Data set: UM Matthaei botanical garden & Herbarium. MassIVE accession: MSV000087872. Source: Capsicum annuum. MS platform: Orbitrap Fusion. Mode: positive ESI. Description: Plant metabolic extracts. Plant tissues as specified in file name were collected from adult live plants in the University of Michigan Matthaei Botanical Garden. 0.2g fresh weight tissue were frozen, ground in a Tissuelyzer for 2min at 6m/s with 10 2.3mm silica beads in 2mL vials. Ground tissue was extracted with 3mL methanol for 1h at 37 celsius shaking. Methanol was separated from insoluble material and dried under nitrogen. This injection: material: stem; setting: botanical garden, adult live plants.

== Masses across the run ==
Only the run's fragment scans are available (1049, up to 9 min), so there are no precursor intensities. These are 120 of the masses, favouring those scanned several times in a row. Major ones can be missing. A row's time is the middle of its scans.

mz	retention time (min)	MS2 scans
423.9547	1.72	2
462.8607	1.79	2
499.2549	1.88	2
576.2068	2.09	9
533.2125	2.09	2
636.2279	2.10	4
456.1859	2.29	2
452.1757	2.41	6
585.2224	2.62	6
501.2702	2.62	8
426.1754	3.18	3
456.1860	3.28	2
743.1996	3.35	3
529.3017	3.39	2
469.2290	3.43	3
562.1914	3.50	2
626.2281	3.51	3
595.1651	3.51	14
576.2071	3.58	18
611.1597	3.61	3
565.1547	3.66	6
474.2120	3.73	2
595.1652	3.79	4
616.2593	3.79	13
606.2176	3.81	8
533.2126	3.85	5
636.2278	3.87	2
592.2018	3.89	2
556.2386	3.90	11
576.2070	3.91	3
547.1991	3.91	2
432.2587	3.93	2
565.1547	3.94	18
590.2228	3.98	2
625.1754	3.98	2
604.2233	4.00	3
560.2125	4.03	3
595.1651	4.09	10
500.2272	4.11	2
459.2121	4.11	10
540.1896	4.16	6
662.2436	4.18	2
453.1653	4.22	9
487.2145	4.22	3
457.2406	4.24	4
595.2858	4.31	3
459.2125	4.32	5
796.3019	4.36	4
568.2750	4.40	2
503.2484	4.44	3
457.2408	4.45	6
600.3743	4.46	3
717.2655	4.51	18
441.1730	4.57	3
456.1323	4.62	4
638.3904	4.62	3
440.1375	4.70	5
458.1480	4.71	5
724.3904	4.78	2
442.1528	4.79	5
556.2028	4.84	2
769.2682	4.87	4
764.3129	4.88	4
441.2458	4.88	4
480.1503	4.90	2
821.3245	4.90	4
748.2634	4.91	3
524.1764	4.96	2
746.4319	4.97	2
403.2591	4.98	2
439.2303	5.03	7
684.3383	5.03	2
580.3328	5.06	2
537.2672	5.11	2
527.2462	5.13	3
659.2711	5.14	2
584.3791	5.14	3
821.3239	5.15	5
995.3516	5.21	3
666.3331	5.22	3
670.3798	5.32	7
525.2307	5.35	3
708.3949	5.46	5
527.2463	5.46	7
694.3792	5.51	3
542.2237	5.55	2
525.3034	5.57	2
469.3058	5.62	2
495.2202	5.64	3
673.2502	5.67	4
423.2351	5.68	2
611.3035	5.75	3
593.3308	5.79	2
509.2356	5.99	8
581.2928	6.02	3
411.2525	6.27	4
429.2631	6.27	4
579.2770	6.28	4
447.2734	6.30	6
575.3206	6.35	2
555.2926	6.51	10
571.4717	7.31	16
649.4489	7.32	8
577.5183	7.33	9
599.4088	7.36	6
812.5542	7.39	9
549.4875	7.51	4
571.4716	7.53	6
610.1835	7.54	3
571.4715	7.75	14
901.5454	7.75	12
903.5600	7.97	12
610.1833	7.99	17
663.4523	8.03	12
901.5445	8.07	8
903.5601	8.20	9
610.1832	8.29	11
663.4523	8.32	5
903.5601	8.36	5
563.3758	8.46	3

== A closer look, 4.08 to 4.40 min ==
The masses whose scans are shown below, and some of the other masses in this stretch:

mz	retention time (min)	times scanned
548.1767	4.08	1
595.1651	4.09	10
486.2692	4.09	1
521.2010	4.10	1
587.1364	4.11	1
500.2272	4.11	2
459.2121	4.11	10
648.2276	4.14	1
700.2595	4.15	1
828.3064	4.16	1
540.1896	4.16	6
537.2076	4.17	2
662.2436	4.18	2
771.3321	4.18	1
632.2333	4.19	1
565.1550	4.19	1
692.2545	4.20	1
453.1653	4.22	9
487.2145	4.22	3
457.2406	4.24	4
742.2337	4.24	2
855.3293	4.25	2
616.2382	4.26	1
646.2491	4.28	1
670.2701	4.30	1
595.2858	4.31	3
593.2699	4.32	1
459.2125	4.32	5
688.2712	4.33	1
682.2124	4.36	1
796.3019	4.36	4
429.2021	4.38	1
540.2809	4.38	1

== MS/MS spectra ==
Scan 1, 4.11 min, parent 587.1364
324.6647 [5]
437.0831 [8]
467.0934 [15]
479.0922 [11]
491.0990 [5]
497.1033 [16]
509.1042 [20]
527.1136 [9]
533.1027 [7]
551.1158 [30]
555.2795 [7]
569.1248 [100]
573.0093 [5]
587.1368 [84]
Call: [M+Na]+ of C26H28O14; best candidate, uncertain: Schaftoside, O=c1cc(-c2ccc(O)cc2)oc2c(C3OCC(O)C(O)C3O)c(O)c(C3OC(CO)C(O)C(O)C3O)c(O)c12. Confidence 0.60. Class: Flavonoids.
Ranked candidates for C26H28O14 [M+Na]+:
- Schaftoside, O=c1cc(-c2ccc(O)cc2)oc2c(C3OCC(O)C(O)C3O)c(O)c(C3OC(CO)C(O)C(O)C3O)c(O)c12, p=0.60
- Isoschaftoside, O=c1cc(-c2ccc(O)cc2)oc2c(C3OC(CO)C(O)C(O)C3O)c(O)c(C3OCC(O)C(O)C3O)c(O)c12, p=0.11
- COc1ccc(-c2cc(=O)c3c(O)c(C4OCC(O)C(O)C4O)c(O)c(C4OCC(O)C(O)C4O)c3o2)cc1O, p=0.03
- other, p=0.26
Annotated peaks:
- 437.0831 C21H18NaO9+
- 467.0934 C22H20NaO10+
- 497.1033 C23H22NaO11+ (C3H6O3 lost)
- 509.1042 C24H22NaO11+ (C2H6O3 lost)
- 527.1136 C24H24NaO12+ (C2H4O2 lost)
- 569.1248 C26H26NaO13+ (H2O lost)
- 587.1368 C26H28NaO14+ (precursor)

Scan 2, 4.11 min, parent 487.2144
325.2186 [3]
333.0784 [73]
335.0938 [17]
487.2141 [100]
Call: Ion C21H36NaO11+, likely [M+Na]+ of C21H36O11; structure open. Confidence 0.97.
Ranked candidates for C21H36O11 [M+Na]+:
- C=CC(C)(CCC=C(C)CO)OC1OC(COC2OCC(O)C(O)C2O)C(O)C(O)C1O, p=0.10
- other, p=0.90
Annotated peaks:
- 333.0784 C11H18NaO10+
- 335.0938 C11H20NaO10+
- 487.2141 C21H36NaO11+ (precursor)

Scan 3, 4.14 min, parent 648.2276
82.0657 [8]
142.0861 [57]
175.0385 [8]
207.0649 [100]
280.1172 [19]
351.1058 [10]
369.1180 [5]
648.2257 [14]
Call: Ion formula probably C31H38NO14+. Confidence 0.66.
Annotated peaks:
- 82.0657 C5H8N+
- 142.0861 C7H12NO2+
- 175.0385 C10H7O3+
- 207.0649 C11H11O4+
- 280.1172 C14H18NO5+
- 351.1058 C17H19O8+
- 369.1180 C17H21O9+
- 648.2257 C31H38NO14+ (precursor)

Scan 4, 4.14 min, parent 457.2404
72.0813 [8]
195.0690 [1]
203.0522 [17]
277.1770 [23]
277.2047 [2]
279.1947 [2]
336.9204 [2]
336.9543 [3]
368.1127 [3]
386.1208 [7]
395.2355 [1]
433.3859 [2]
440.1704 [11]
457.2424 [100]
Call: Ion formula probably C21H38NaO9+. Confidence 0.79.
Annotated peaks:
- 203.0522 C6H12NaO6+
- 277.1770 C15H26NaO3+
- 279.1947 C17H27O3+
- 457.2424 C21H38NaO9+ (precursor)

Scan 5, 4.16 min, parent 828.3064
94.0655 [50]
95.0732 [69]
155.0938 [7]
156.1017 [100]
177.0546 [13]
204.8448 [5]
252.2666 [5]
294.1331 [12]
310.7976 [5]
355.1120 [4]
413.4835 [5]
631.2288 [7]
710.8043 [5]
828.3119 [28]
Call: By mass alone: 156.1017 C8H14NO2+, 94.0655 C6H8N+.

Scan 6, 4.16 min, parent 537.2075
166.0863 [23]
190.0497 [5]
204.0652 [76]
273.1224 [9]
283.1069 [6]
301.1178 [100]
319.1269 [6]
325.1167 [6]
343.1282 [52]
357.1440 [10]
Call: Ion formula probably C25H33N2O11+. Confidence 0.70.
Annotated peaks:
- 166.0863 C9H12NO2+
- 190.0497 C10H8NO3+
- 204.0652 C11H10NO3+
- 273.1224 C15H17N2O3+
- 283.1069 C16H15N2O3+
- 301.1178 C16H17N2O4+
- 343.1282 C18H19N2O5+
- 357.1440 C19H21N2O5+

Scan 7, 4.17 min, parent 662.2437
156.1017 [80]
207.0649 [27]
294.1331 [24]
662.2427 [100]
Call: Formula candidates: C32H40NO14+ 0.74. If C32H40NO14+: assigned ions: 294.1331 C15H20NO5+, 207.0649 C11H11O4+, 156.1017 C8H14NO2+.

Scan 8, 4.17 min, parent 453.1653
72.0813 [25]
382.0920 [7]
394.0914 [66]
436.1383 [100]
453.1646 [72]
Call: Losses from the precursor: NH3 to 436.1383, C3H9N to 394.0914. Formula candidates: C24H25N2O7+ 0.83. If C24H25N2O7+: assigned product ions: 436.1383 C24H22NO7+, 394.0914 C21H16NO7+, 382.0920 C20H16NO7+, 72.0813 C4H10N+.

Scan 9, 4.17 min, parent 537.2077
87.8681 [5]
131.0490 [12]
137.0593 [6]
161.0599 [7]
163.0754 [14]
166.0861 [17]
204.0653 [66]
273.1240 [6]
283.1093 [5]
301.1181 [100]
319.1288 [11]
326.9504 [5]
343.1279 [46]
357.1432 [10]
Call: Ion formula probably C25H33N2O11+. Confidence 0.70.
Annotated peaks:
- 131.0490 C9H7O+
- 137.0593 C8H9O2+
- 161.0599 C10H9O2+
- 163.0754 C10H11O2+
- 166.0861 C9H12NO2+
- 204.0653 C11H10NO3+
- 273.1240 C15H17N2O3+
- 301.1181 C16H17N2O4+
- 319.1288 C16H19N2O5+
- 343.1279 C18H19N2O5+
- 357.1432 C19H21N2O5+

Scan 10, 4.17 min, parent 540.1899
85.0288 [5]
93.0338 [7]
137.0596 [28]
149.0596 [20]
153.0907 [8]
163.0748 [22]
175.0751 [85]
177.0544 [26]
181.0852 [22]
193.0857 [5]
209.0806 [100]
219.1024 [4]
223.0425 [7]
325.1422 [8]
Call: By mass alone: 93.0338 C6H5O+, 85.0288 C4H5O2+. Formula candidates: C21H34NO15+ 0.37.

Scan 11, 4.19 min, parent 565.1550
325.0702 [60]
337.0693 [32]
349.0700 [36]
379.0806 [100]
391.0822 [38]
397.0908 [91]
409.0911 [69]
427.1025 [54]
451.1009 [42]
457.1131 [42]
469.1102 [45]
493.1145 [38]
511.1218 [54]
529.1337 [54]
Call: Appears at about the same time as scan 1, and the two masses fit one molecule, C26H28O14, as [M+Na]+ there and [M+H]+ here. So this ion is probably C26H29O14+.
Annotated peaks:
- 325.0702 C18H13O6+
- 337.0693 C19H13O6+
- 397.0908 C21H17O8+
- 427.1025 C22H19O9+
- 451.1009 C24H19O9+
- 457.1131 C23H21O10+
- 511.1218 C26H23O11+ (3 H2O lost)
- 529.1337 C26H25O12+ (2 H2O lost)

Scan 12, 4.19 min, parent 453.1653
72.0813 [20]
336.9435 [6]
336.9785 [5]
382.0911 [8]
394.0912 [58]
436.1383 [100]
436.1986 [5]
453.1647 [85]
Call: Losses from the precursor: NH3 to 436.1383, C3H9N to 394.0912. Formula candidates: C24H25N2O7+ 0.88; C16H29N4O9S+ 0.08. If C24H25N2O7+: fragments: 436.1383 C24H22NO7+, 394.0912 C21H16NO7+, 382.0911 C20H16NO7+, 72.0813 C4H10N+.

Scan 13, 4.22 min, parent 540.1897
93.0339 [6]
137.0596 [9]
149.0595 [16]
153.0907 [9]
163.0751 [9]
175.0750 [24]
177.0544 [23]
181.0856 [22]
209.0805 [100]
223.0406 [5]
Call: By mass alone: 137.0596 C8H9O2+, 93.0339 C6H5O+. Formula candidates: C21H34NO15+ 0.45.

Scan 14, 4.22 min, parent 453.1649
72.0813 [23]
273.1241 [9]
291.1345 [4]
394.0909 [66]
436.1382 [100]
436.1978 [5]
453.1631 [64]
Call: Losses from the precursor: NH3 to 436.1382, C3H9N to 394.0909. Formula candidates: C24H25N2O7+ 0.78; C22H27F2N2O4S+ 0.17. If C24H25N2O7+: assigned ions: 436.1382 C24H22NO7+, 394.0909 C21H16NO7+, 291.1345 C15H19N2O4+, 273.1241 C15H17N2O3+, 72.0813 C4H10N+.

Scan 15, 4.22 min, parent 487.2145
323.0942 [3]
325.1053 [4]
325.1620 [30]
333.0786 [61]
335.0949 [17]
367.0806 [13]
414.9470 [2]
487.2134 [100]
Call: Ion C21H36NaO11+, likely [M+Na]+ of C21H36O11; structure open. Confidence 0.95.
Ranked candidates for C21H36O11 [M+Na]+:
- C=CC(C)(CCC=C(C)CO)OC1OC(COC2OCC(O)C(O)C2O)C(O)C(O)C1O, p=0.10
- other, p=0.90
Annotated peaks:
- 323.0942 C10H20NaO10+
- 325.1620 C15H26NaO6+
- 333.0786 C11H18NaO10+
- 335.0949 C11H20NaO10+
- 487.2134 C21H36NaO11+ (precursor)

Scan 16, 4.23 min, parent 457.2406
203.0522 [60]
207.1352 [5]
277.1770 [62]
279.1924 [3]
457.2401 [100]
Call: Ion C21H38NaO9+, likely [M+Na]+ of C21H38O9; structure open. Confidence 0.99.
Annotated peaks:
- 203.0522 C6H12NaO6+
- 207.1352 C11H20NaO2+
- 277.1770 C15H26NaO3+
- 279.1924 C15H28NaO3+
- 457.2401 C21H38NaO9+ (precursor)

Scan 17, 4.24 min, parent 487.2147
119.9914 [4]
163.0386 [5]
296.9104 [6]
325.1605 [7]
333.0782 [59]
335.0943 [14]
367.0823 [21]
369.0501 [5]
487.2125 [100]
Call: Ion C21H36NaO11+, likely [M+Na]+ of C21H36O11; structure open. Confidence 0.94.
Ranked candidates for C21H36O11 [M+Na]+:
- C=CC(C)(CCC=C(C)CO)OC1OC(COC2OCC(O)C(O)C2O)C(O)C(O)C1O, p=0.10
- other, p=0.90
Annotated peaks:
- 163.0386 C9H7O3+
- 333.0782 C11H18NaO10+
- 335.0943 C11H20NaO10+
- 487.2125 C21H36NaO11+ (precursor)

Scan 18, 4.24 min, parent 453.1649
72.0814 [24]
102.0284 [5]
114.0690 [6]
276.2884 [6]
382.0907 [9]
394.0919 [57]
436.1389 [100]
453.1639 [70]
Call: Level 4: C24H25N2O7+.
Annotated peaks:
- 72.0814 C4H10N+
- 382.0907 C20H16NO7+ (C4H9N lost)
- 394.0919 C21H16NO7+ (C3H9N lost)
- 436.1389 C24H22NO7+ (NH3 lost)
- 453.1639 C24H25N2O7+ (precursor)

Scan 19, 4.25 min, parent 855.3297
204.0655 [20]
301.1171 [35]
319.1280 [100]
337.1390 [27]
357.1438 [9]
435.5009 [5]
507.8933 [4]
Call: Ion C41H51N4O16+, likely [M+H]+ of C41H50N4O16; structure open. Confidence 0.76.
Annotated peaks:
- 204.0655 C11H10NO3+
- 301.1171 C16H17N2O4+
- 319.1280 C16H19N2O5+
- 337.1390 C16H21N2O6+
- 357.1438 C19H21N2O5+

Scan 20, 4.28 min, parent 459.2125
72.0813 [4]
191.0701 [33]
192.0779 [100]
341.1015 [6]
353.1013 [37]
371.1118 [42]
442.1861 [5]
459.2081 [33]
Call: Ion formula probably C24H31N2O7+. Confidence 0.69.
Annotated peaks:
- 72.0813 C4H10N+
- 191.0701 C11H11O3+
- 192.0779 C11H12O3+•
- 341.1015 C19H17O6+
- 371.1118 C20H19O7+ (C4H12N2 lost)
- 442.1861 C24H28NO7+ (NH3 lost)
- 459.2081 C24H31N2O7+ (precursor)

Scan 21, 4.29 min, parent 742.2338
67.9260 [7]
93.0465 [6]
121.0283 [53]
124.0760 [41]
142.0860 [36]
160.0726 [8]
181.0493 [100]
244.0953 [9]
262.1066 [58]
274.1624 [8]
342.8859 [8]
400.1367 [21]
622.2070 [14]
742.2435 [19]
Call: Ion formula probably C36H40NO16+. Confidence 0.53.
Annotated peaks:
- 121.0283 C7H5O2+
- 181.0493 C9H9O4+
- 262.1066 C14H16NO4+
- 400.1367 C18H24O10+•

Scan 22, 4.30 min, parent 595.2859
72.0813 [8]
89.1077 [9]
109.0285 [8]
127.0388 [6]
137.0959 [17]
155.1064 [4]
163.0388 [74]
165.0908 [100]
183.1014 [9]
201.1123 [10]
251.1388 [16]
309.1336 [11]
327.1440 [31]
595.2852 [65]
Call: Formula candidates: C29H43N2O11+ 0.82. If C29H43N2O11+: fragment formulas: 327.1440 C16H23O7+, 309.1336 C16H21O6+, 251.1388 C13H19N2O3+, 201.1123 C10H17O4+, 183.1014 C10H15O3+, 165.0908 C10H13O2+, 163.0388 C9H7O3+, 155.1064 C9H15O2+, 137.0959 C9H13O+, 127.0388 C6H7O3+, 109.0285 C6H5O2+, 89.1077 C4H13N2+, 72.0813 C4H10N+.

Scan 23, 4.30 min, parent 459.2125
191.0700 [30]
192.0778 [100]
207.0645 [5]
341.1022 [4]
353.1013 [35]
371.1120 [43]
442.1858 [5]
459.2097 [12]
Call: Ion formula probably C24H31N2O7+. Confidence 0.69.
Annotated peaks:
- 191.0700 C11H11O3+
- 192.0778 C11H12O3+•
- 207.0645 C11H11O4+
- 341.1022 C19H17O6+
- 371.1120 C20H19O7+ (C4H12N2 lost)
- 442.1858 C24H28NO7+ (NH3 lost)
- 459.2097 C24H31N2O7+ (precursor)

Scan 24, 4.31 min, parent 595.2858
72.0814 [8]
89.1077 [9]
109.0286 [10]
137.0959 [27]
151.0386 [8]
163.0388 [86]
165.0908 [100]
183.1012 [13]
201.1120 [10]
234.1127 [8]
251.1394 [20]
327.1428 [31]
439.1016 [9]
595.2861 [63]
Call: Formula candidates: C29H43N2O11+ 0.51. If C29H43N2O11+: fragment formulas: 327.1428 C16H23O7+, 251.1394 C13H19N2O3+, 234.1127 C13H16NO3+, 201.1120 C10H17O4+, 183.1012 C10H15O3+, 165.0908 C10H13O2+, 163.0388 C9H7O3+, 151.0386 C8H7O3+, 137.0959 C9H13O+, 109.0286 C6H5O2+, 89.1077 C4H13N2+, 72.0814 C4H10N+.

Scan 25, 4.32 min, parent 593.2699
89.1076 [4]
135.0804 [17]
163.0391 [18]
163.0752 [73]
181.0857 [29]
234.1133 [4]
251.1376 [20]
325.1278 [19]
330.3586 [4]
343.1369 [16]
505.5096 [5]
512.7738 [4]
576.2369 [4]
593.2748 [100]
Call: By mass alone: 135.0804 C9H11O+, 89.1076 C4H13N2+.

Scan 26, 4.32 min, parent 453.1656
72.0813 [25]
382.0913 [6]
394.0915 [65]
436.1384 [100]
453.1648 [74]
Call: Losses from the precursor: NH3 to 436.1384, C3H9N to 394.0915. Formula candidates: C24H25N2O7+ 0.64; C19H30N2NaO7S+ 0.17; C16H31N4O7P2+ 0.08. If C24H25N2O7+: assigned product ions: 436.1384 C24H22NO7+, 394.0915 C21H16NO7+, 382.0913 C20H16NO7+, 72.0813 C4H10N+.

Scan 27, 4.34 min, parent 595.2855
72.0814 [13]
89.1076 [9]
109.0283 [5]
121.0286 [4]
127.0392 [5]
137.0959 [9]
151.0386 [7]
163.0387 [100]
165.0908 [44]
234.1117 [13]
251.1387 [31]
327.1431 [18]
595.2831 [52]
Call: Ion formula probably C29H43N2O11+. This ion alone may not settle the call. Confidence 0.58.
Annotated peaks:
- 72.0814 C4H10N+
- 89.1076 C4H13N2+
- 109.0283 C6H5O2+
- 121.0286 C7H5O2+
- 127.0392 C6H7O3+
- 137.0959 C9H13O+
- 151.0386 C8H7O3+
- 163.0387 C9H7O3+
- 165.0908 C10H13O2+
- 234.1117 C13H16NO3+
- 251.1387 C13H19N2O3+
- 327.1431 C16H23O7+
- 595.2831 C29H43N2O11+ (precursor)

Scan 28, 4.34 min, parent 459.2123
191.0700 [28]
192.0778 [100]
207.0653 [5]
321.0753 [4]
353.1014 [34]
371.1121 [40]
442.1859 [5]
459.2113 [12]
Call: Ion formula probably C24H31N2O7+. Confidence 0.69.
Annotated peaks:
- 191.0700 C11H11O3+
- 192.0778 C11H12O3+•
- 207.0653 C11H11O4+
- 371.1121 C20H19O7+ (C4H12N2 lost)
- 442.1859 C24H28NO7+ (NH3 lost)
- 459.2113 C24H31N2O7+ (precursor)

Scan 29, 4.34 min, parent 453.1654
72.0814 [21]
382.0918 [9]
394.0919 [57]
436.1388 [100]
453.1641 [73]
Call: Losses from the precursor: NH3 to 436.1388, C3H9N to 394.0919. Formula candidates: C24H25N2O7+ 0.70; C21H26FN2O8+ 0.15. If C24H25N2O7+: peaks explained: 436.1388 C24H22NO7+, 394.0919 C21H16NO7+, 382.0918 C20H16NO7+, 72.0814 C4H10N+.

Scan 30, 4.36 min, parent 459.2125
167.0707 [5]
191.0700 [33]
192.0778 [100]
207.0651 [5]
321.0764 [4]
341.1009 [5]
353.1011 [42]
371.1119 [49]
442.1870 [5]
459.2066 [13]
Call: Ion formula probably C24H31N2O7+. Confidence 0.69.
Annotated peaks:
- 167.0707 C9H11O3+
- 191.0700 C11H11O3+
- 192.0778 C11H12O3+•
- 207.0651 C11H11O4+
- 341.1009 C19H17O6+
- 371.1119 C20H19O7+ (C4H12N2 lost)
- 442.1870 C24H28NO7+ (NH3 lost)
- 459.2066 C24H31N2O7+ (precursor)

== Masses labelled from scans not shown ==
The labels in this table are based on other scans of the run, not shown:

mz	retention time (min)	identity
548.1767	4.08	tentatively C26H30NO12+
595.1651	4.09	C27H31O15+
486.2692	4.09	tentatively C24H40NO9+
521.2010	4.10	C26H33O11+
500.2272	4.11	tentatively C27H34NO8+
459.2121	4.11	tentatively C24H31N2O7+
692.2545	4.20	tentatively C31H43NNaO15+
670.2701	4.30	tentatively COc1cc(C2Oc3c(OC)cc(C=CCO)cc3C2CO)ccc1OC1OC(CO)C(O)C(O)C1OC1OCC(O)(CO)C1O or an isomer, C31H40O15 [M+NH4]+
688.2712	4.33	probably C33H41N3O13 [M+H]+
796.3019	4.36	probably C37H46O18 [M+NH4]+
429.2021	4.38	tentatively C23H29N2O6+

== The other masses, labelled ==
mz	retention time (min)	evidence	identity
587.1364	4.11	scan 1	tentatively Schaftoside, C26H28O14 [M+Na]+
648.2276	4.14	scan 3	tentatively C31H38NO14+
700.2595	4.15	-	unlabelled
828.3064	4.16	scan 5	unlabelled
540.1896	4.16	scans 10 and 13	unlabelled
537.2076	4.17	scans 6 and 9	tentatively C25H33N2O11+
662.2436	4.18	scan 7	unlabelled
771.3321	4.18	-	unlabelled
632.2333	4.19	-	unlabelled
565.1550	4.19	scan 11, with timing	probably [M+H]+ of the molecule that gives 587.1364 (tentatively Schaftoside)
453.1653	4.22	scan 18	C24H25N2O7+
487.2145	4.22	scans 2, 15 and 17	probably C21H36O11 [M+Na]+
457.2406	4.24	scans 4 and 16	probably C21H38O9 [M+Na]+
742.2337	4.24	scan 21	tentatively C36H40NO16+
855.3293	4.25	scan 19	probably C41H50N4O16 [M+H]+
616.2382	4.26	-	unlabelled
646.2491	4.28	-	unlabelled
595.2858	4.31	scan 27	tentatively C29H43N2O11+
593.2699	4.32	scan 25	unlabelled
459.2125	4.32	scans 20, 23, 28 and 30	tentatively C24H31N2O7+
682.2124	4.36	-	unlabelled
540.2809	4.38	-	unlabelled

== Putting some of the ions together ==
- At 4.11 min, 2 masses probably come from one molecule, tentatively Schaftoside (C26H28O14): 587.1364 [M+Na]+ and 565.1550 [M+H]+.